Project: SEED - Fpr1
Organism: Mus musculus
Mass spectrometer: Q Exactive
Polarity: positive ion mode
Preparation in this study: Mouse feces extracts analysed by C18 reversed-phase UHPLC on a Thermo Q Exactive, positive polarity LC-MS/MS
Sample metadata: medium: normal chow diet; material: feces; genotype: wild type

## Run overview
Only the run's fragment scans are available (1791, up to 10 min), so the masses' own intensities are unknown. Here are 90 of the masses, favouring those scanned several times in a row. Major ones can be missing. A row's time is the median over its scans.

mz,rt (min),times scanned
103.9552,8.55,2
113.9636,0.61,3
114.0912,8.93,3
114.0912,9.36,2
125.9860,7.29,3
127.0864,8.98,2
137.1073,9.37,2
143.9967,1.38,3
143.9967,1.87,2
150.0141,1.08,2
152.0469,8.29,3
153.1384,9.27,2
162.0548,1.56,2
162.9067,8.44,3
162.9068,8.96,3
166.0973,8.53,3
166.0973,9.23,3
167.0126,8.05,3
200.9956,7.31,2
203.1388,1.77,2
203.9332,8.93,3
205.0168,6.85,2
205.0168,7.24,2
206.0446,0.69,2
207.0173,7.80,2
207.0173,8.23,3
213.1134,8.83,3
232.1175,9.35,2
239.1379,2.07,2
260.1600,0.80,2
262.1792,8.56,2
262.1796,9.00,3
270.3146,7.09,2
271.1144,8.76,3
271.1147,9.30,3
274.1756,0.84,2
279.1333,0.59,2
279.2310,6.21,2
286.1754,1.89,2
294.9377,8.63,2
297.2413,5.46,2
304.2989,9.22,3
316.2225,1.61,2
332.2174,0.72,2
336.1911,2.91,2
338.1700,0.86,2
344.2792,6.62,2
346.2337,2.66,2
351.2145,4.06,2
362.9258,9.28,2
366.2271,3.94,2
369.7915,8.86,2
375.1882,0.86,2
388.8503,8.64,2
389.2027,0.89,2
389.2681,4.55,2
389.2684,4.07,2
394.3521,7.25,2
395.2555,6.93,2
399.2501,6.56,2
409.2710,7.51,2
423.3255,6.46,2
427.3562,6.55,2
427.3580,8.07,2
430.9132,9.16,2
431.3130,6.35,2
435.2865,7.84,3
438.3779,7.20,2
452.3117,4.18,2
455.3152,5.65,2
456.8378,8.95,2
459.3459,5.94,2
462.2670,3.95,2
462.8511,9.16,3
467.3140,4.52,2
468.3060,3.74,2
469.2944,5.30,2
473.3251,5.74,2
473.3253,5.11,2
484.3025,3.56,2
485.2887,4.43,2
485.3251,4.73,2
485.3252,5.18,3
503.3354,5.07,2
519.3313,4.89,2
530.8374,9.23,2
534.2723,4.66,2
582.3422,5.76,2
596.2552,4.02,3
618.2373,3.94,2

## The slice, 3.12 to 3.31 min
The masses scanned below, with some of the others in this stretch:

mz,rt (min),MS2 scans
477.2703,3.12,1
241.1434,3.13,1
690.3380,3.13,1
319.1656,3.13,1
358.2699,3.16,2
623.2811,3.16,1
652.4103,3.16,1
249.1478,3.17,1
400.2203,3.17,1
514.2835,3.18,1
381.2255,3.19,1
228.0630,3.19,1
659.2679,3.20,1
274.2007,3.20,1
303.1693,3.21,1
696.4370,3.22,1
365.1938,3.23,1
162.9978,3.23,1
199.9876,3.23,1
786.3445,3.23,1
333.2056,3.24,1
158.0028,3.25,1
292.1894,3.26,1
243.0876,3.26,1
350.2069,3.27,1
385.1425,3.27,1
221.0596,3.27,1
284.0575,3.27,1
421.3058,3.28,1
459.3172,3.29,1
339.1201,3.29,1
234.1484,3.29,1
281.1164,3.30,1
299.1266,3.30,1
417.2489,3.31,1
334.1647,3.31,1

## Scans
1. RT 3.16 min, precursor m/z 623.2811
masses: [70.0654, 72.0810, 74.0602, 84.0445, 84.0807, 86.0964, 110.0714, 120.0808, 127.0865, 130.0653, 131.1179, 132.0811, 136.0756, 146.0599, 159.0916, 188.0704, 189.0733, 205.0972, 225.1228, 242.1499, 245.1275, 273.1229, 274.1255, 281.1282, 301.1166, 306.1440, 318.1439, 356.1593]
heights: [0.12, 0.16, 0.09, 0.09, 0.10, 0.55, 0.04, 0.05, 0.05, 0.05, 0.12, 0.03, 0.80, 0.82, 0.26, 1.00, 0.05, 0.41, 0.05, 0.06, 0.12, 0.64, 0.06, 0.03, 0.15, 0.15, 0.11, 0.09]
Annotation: Tentative composition C31H39N6O8+. Confidence 0.76.

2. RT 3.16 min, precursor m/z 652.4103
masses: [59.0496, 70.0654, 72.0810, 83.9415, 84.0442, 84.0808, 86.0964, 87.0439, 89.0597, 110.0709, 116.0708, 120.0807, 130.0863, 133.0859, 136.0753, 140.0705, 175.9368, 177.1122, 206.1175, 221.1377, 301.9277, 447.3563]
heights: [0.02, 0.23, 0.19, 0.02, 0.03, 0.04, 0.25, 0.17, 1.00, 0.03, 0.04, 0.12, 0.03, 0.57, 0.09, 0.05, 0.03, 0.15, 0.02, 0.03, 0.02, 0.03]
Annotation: Tentative composition C28H62NO15+. Confidence 0.90. Likely class: Organooxygen compounds.

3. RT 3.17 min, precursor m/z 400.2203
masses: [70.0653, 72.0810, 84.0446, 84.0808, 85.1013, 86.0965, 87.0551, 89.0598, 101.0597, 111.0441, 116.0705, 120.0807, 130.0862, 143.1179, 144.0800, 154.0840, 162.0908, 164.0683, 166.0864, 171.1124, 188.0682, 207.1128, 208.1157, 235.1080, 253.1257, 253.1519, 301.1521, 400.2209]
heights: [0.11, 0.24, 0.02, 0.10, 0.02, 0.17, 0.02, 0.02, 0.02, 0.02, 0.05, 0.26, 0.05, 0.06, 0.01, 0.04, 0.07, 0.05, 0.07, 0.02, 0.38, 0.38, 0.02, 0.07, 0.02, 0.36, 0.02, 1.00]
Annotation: [M+Na]+ of C20H31N3O4; a weak lead is Ile-Val-Phe, CCC(C)C(N)C(=O)NC(C(=O)NC(Cc1ccccc1)C(=O)O)C(C)C or something close to it. Confidence 0.51. Likely class: Polypeptides.

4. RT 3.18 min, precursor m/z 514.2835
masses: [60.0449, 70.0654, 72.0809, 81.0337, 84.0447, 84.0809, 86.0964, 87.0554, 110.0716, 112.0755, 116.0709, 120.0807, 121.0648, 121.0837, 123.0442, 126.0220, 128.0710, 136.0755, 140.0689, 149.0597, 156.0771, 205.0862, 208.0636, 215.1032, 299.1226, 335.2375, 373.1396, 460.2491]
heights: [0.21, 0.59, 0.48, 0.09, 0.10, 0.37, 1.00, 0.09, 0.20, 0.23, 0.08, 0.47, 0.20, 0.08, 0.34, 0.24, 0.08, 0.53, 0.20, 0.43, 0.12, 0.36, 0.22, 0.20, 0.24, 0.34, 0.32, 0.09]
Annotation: Tentative composition C26H44NO7S+. Confidence 0.85. Likely class: Steroids and steroid derivatives. A better scan would help confirm this.

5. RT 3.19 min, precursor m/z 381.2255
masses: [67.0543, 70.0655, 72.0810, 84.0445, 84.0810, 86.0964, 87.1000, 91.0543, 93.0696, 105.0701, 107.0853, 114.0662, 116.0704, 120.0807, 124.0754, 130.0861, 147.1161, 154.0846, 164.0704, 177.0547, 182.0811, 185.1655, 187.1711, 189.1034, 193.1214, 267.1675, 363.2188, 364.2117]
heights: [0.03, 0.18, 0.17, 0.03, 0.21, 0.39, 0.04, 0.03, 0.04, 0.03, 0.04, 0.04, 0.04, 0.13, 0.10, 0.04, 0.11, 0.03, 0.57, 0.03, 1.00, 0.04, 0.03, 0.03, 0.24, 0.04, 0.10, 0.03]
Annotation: Fragments with one fitting formula: 120.0807 C8H10N+, 86.0964 C5H12N+, 84.0810 C5H10N+, 72.0810 C4H10N+, 70.0655 C4H8N+. Possible markers: 86.0964 (leucine or isoleucine immonium), 84.0810 (lysine or pipecolate immonium), 70.0655 (proline immonium). Formula candidates: C16H34ClN4O4+ 0.09.

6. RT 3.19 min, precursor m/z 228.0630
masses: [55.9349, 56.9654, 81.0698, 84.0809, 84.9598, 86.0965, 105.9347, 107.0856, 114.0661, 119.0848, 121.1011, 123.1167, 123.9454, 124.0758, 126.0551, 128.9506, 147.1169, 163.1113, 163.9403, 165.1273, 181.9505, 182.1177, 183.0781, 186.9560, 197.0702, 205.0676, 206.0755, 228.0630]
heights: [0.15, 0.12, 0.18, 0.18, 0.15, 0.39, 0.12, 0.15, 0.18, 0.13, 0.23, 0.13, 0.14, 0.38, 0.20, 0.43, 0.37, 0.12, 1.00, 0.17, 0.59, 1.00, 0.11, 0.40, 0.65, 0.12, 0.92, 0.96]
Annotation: Reads as inorganic or metal-containing ion. A better scan would help confirm this. Confidence 0.78.

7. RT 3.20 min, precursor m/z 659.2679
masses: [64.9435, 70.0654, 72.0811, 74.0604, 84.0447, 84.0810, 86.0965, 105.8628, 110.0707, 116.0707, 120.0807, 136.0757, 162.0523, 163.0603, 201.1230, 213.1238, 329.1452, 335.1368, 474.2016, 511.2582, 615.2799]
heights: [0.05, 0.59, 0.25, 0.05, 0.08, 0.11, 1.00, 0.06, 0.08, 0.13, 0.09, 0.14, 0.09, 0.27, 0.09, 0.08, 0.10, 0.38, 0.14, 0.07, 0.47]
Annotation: Mass differences fit CO2 to 615.2799. C33H40N4NaO9+; most likely C33H40N4O9 as [M+Na]+. No structure assigned. Another ion of the same compound would help confirm this. Confidence 0.85.

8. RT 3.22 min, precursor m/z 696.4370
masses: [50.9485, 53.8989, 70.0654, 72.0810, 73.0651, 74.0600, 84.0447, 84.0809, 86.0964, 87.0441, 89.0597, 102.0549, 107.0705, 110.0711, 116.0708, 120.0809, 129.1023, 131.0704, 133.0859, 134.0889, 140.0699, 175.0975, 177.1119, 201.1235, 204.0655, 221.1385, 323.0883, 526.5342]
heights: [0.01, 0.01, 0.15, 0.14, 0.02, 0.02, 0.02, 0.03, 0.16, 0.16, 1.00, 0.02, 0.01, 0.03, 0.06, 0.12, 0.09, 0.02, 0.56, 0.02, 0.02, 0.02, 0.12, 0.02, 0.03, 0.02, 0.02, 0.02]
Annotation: [M+NH4]+ of C30H62O16; best candidate, uncertain: HO-PEG15-OH, OCCOCCOCCOCCOCCOCCOCCOCCOCCOCCOCCOCCOCCOCCOCCO. Confidence 0.69.
Candidates for C30H62O16 [M+NH4]+, with the chance of each:
  HO-PEG15-OH, OCCOCCOCCOCCOCCOCCOCCOCCOCCOCCOCCOCCOCCOCCOCCO 0.69
  something else 0.31

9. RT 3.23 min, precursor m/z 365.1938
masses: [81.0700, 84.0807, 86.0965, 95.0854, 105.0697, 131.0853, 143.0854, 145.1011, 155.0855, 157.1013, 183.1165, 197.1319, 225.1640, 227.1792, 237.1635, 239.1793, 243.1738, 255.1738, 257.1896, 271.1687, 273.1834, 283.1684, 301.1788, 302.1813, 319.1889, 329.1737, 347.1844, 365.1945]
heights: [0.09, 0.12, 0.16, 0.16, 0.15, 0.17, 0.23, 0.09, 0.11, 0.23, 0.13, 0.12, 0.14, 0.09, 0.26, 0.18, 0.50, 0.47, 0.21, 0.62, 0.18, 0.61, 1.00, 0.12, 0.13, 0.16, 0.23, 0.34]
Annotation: Mass differences fit H2O to 347.1844, 2 H2O to 329.1737, CH2O2 to 319.1889, CH2O2 + H2O to 301.1788. Fragments with one fitting formula: 157.1013 C12H13+, 143.0854 C11H11+, 131.0853 C10H11+, 95.0854 C7H11+, 86.0965 C5H12N+. Possible markers: 86.0965 (leucine or isoleucine immonium).

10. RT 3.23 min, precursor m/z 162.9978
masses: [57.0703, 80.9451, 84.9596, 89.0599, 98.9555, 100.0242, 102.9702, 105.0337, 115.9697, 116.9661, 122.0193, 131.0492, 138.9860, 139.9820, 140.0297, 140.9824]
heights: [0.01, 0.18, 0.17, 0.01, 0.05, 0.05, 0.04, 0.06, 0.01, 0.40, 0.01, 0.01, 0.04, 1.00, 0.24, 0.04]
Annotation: Reads as inorganic or metal-containing ion. Confidence 0.80.

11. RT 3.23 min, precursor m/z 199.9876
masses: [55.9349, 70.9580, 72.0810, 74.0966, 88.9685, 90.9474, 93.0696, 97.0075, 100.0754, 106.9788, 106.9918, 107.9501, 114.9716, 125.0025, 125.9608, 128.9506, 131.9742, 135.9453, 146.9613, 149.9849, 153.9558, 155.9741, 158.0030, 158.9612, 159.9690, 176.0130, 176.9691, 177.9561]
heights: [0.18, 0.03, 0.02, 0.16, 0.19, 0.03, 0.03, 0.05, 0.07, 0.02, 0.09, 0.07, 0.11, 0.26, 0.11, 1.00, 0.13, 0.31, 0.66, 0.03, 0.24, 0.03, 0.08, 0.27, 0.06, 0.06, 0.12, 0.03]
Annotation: Reads as inorganic or metal-containing ion. Confidence 0.80.

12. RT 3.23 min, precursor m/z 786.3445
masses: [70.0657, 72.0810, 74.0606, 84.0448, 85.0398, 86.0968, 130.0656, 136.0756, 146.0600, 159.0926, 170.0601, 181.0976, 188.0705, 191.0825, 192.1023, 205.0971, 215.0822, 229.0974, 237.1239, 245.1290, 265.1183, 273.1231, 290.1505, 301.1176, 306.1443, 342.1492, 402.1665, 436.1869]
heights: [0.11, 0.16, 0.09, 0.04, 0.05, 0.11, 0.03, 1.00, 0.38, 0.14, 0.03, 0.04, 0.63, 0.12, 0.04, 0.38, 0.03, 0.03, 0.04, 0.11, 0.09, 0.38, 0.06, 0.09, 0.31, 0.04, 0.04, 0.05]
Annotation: Fragments with one fitting formula: 136.0756 C8H10NO+, 86.0968 C5H12N+, 74.0606 C3H8NO+, 72.0810 C4H10N+, 70.0657 C4H8N+. Possible markers: 136.0756 (tyrosine immonium).

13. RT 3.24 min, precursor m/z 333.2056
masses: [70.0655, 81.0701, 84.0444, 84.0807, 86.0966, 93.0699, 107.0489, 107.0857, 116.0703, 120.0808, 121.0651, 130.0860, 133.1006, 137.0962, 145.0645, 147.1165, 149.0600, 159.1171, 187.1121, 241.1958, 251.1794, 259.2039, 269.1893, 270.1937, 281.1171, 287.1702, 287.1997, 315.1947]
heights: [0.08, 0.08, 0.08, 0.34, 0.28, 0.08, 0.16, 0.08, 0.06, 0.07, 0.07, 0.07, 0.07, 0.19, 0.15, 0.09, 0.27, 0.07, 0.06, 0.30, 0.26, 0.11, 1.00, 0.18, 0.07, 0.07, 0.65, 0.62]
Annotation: Mass differences fit H2O to 315.1947, CH2O2 to 287.1997, CH2O2 + H2O to 269.1893. Fragments with one fitting formula: 147.1165 C11H15+, 137.0962 C9H13O+, 107.0489 C7H7O+, 86.0966 C5H12N+, 84.0807 C5H10N+. Possible markers: 86.0966 (leucine or isoleucine immonium), 84.0807 (lysine or pipecolate immonium).

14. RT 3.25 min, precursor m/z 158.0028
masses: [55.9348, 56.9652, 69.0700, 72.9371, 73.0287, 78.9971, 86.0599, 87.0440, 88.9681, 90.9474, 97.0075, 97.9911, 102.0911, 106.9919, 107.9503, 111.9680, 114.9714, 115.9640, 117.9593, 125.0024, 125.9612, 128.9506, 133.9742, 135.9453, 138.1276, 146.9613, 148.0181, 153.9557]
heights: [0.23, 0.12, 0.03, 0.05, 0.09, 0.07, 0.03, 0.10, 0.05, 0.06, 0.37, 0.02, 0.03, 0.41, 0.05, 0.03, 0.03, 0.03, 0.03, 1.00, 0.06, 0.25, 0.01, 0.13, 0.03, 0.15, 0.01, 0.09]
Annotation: Not annotated.

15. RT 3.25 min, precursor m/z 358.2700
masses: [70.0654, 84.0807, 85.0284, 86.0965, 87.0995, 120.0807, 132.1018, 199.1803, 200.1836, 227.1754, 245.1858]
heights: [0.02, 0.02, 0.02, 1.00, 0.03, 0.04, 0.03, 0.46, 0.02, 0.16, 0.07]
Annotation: C18H36N3O4+; most likely C18H35N3O4 as [M+H]+. No structure assigned. Confidence 0.99.
Candidates for C18H35N3O4 [M+H]+, with the chance of each:
  Leu-leu-leu, CC(C)CC(N)C(=O)NC(CC(C)C)C(=O)NC(CC(C)C)C(=O)O 0.15
  Ile-Ile-Ile, CCC(C)C(N)C(=O)NC(C(=O)NC(C(=O)O)C(C)CC)C(C)CC 0.04
  something else 0.81

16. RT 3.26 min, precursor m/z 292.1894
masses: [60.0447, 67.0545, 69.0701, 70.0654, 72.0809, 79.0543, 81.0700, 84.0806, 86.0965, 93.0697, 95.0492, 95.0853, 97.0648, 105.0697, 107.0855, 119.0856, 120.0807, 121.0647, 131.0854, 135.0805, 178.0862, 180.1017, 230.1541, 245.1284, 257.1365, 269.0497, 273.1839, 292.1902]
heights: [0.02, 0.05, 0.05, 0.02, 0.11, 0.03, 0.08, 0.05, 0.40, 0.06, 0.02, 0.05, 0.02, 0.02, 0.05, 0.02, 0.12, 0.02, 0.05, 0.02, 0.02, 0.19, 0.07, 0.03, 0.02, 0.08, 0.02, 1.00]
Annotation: Fragments with one fitting formula: 120.0807 C8H10N+, 93.0697 C7H9+, 86.0965 C5H12N+, 81.0700 C6H9+, 72.0809 C4H10N+. Possible markers: 120.0807 (phenylalanine immonium), 86.0965 (leucine or isoleucine immonium). Formula candidates: C17H26NO3+ 0.44.

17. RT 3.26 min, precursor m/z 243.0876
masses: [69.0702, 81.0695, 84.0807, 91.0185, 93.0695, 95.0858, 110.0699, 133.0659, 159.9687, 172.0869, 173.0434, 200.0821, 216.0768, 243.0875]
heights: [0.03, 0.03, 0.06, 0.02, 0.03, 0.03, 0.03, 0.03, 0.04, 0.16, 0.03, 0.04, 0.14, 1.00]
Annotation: Mass differences fit HCN to 216.0768, HNCO to 200.0821. [M+H]+ of C12H10N4O2, probably lumichrome, Cc1cc2nc3[nH]c(=O)[nH]c(=O)c3nc2cc1C. Confidence 0.89. Likely class: Pteridines and derivatives.
Candidates for C12H10N4O2 [M+H]+, with the chance of each:
  lumichrome, Cc1cc2nc3[nH]c(=O)[nH]c(=O)c3nc2cc1C 0.89
  something else 0.11

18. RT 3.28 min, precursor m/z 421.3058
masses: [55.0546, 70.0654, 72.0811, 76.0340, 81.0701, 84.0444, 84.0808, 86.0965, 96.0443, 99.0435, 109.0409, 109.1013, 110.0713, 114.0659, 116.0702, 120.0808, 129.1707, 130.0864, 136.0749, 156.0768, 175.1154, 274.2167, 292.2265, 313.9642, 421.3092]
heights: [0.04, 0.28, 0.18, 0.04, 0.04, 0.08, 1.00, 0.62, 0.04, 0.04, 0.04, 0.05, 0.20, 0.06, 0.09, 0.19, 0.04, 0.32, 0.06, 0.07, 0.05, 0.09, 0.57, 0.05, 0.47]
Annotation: Fragments with one fitting formula: 130.0864 C6H12NO2+, 86.0965 C5H12N+, 84.0808 C5H10N+, 70.0654 C4H8N+. Possible markers: 86.0965 (leucine or isoleucine immonium), 84.0808 (lysine or pipecolate immonium), 70.0654 (proline immonium). Formula candidates: C24H41N2O4+ 0.66. The first would be C24H40N2O4 as [M+H]+.

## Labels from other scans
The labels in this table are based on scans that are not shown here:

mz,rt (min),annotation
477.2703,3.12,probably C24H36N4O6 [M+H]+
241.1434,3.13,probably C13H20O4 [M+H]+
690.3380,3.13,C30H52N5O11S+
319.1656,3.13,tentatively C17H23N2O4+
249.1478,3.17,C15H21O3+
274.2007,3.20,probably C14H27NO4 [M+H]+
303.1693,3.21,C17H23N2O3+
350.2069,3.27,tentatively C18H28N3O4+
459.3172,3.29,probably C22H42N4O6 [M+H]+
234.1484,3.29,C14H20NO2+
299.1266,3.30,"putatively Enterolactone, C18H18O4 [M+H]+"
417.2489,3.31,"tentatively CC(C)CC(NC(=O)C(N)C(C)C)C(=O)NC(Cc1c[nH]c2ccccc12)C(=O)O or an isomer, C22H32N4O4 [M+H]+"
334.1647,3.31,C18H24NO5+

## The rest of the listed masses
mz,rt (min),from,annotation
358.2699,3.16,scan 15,probably C18H35N3O4 [M+H]+
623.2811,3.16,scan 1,tentatively C31H39N6O8+
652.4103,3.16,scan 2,tentatively C28H62NO15+
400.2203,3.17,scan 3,"tentatively Ile-Val-Phe or an isomer, C20H31N3O4 [M+Na]+"
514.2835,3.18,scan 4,tentatively C26H44NO7S+
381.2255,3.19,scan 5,unknown
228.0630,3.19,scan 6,probably an inorganic or metal-containing ion
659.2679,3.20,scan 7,probably C33H40N4O9 [M+Na]+
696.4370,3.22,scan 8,"tentatively HO-PEG15-OH, C30H62O16 [M+NH4]+, usually a lab contaminant"
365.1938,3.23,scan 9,unknown
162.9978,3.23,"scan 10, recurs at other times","probably an inorganic or metal-containing ion (perhaps background, or a peak's tail)"
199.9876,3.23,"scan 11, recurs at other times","probably an inorganic or metal-containing ion (perhaps background, or a peak's tail)"
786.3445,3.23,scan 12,unknown
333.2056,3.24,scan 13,unknown
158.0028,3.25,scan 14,unknown
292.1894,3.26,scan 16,unknown
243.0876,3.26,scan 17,"likely lumichrome, C12H10N4O2 [M+H]+"
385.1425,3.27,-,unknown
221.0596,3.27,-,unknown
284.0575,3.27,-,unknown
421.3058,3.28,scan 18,unknown
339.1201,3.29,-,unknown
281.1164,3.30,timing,probably [M+H-H2O]+ of the molecule that gives 299.1266 (putatively Enterolactone)

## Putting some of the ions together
- At 3.30 min, 2 masses probably come from one molecule, putatively Enterolactone (C18H18O4): 299.1266 [M+H]+ and 281.1164 [M+H-H2O]+.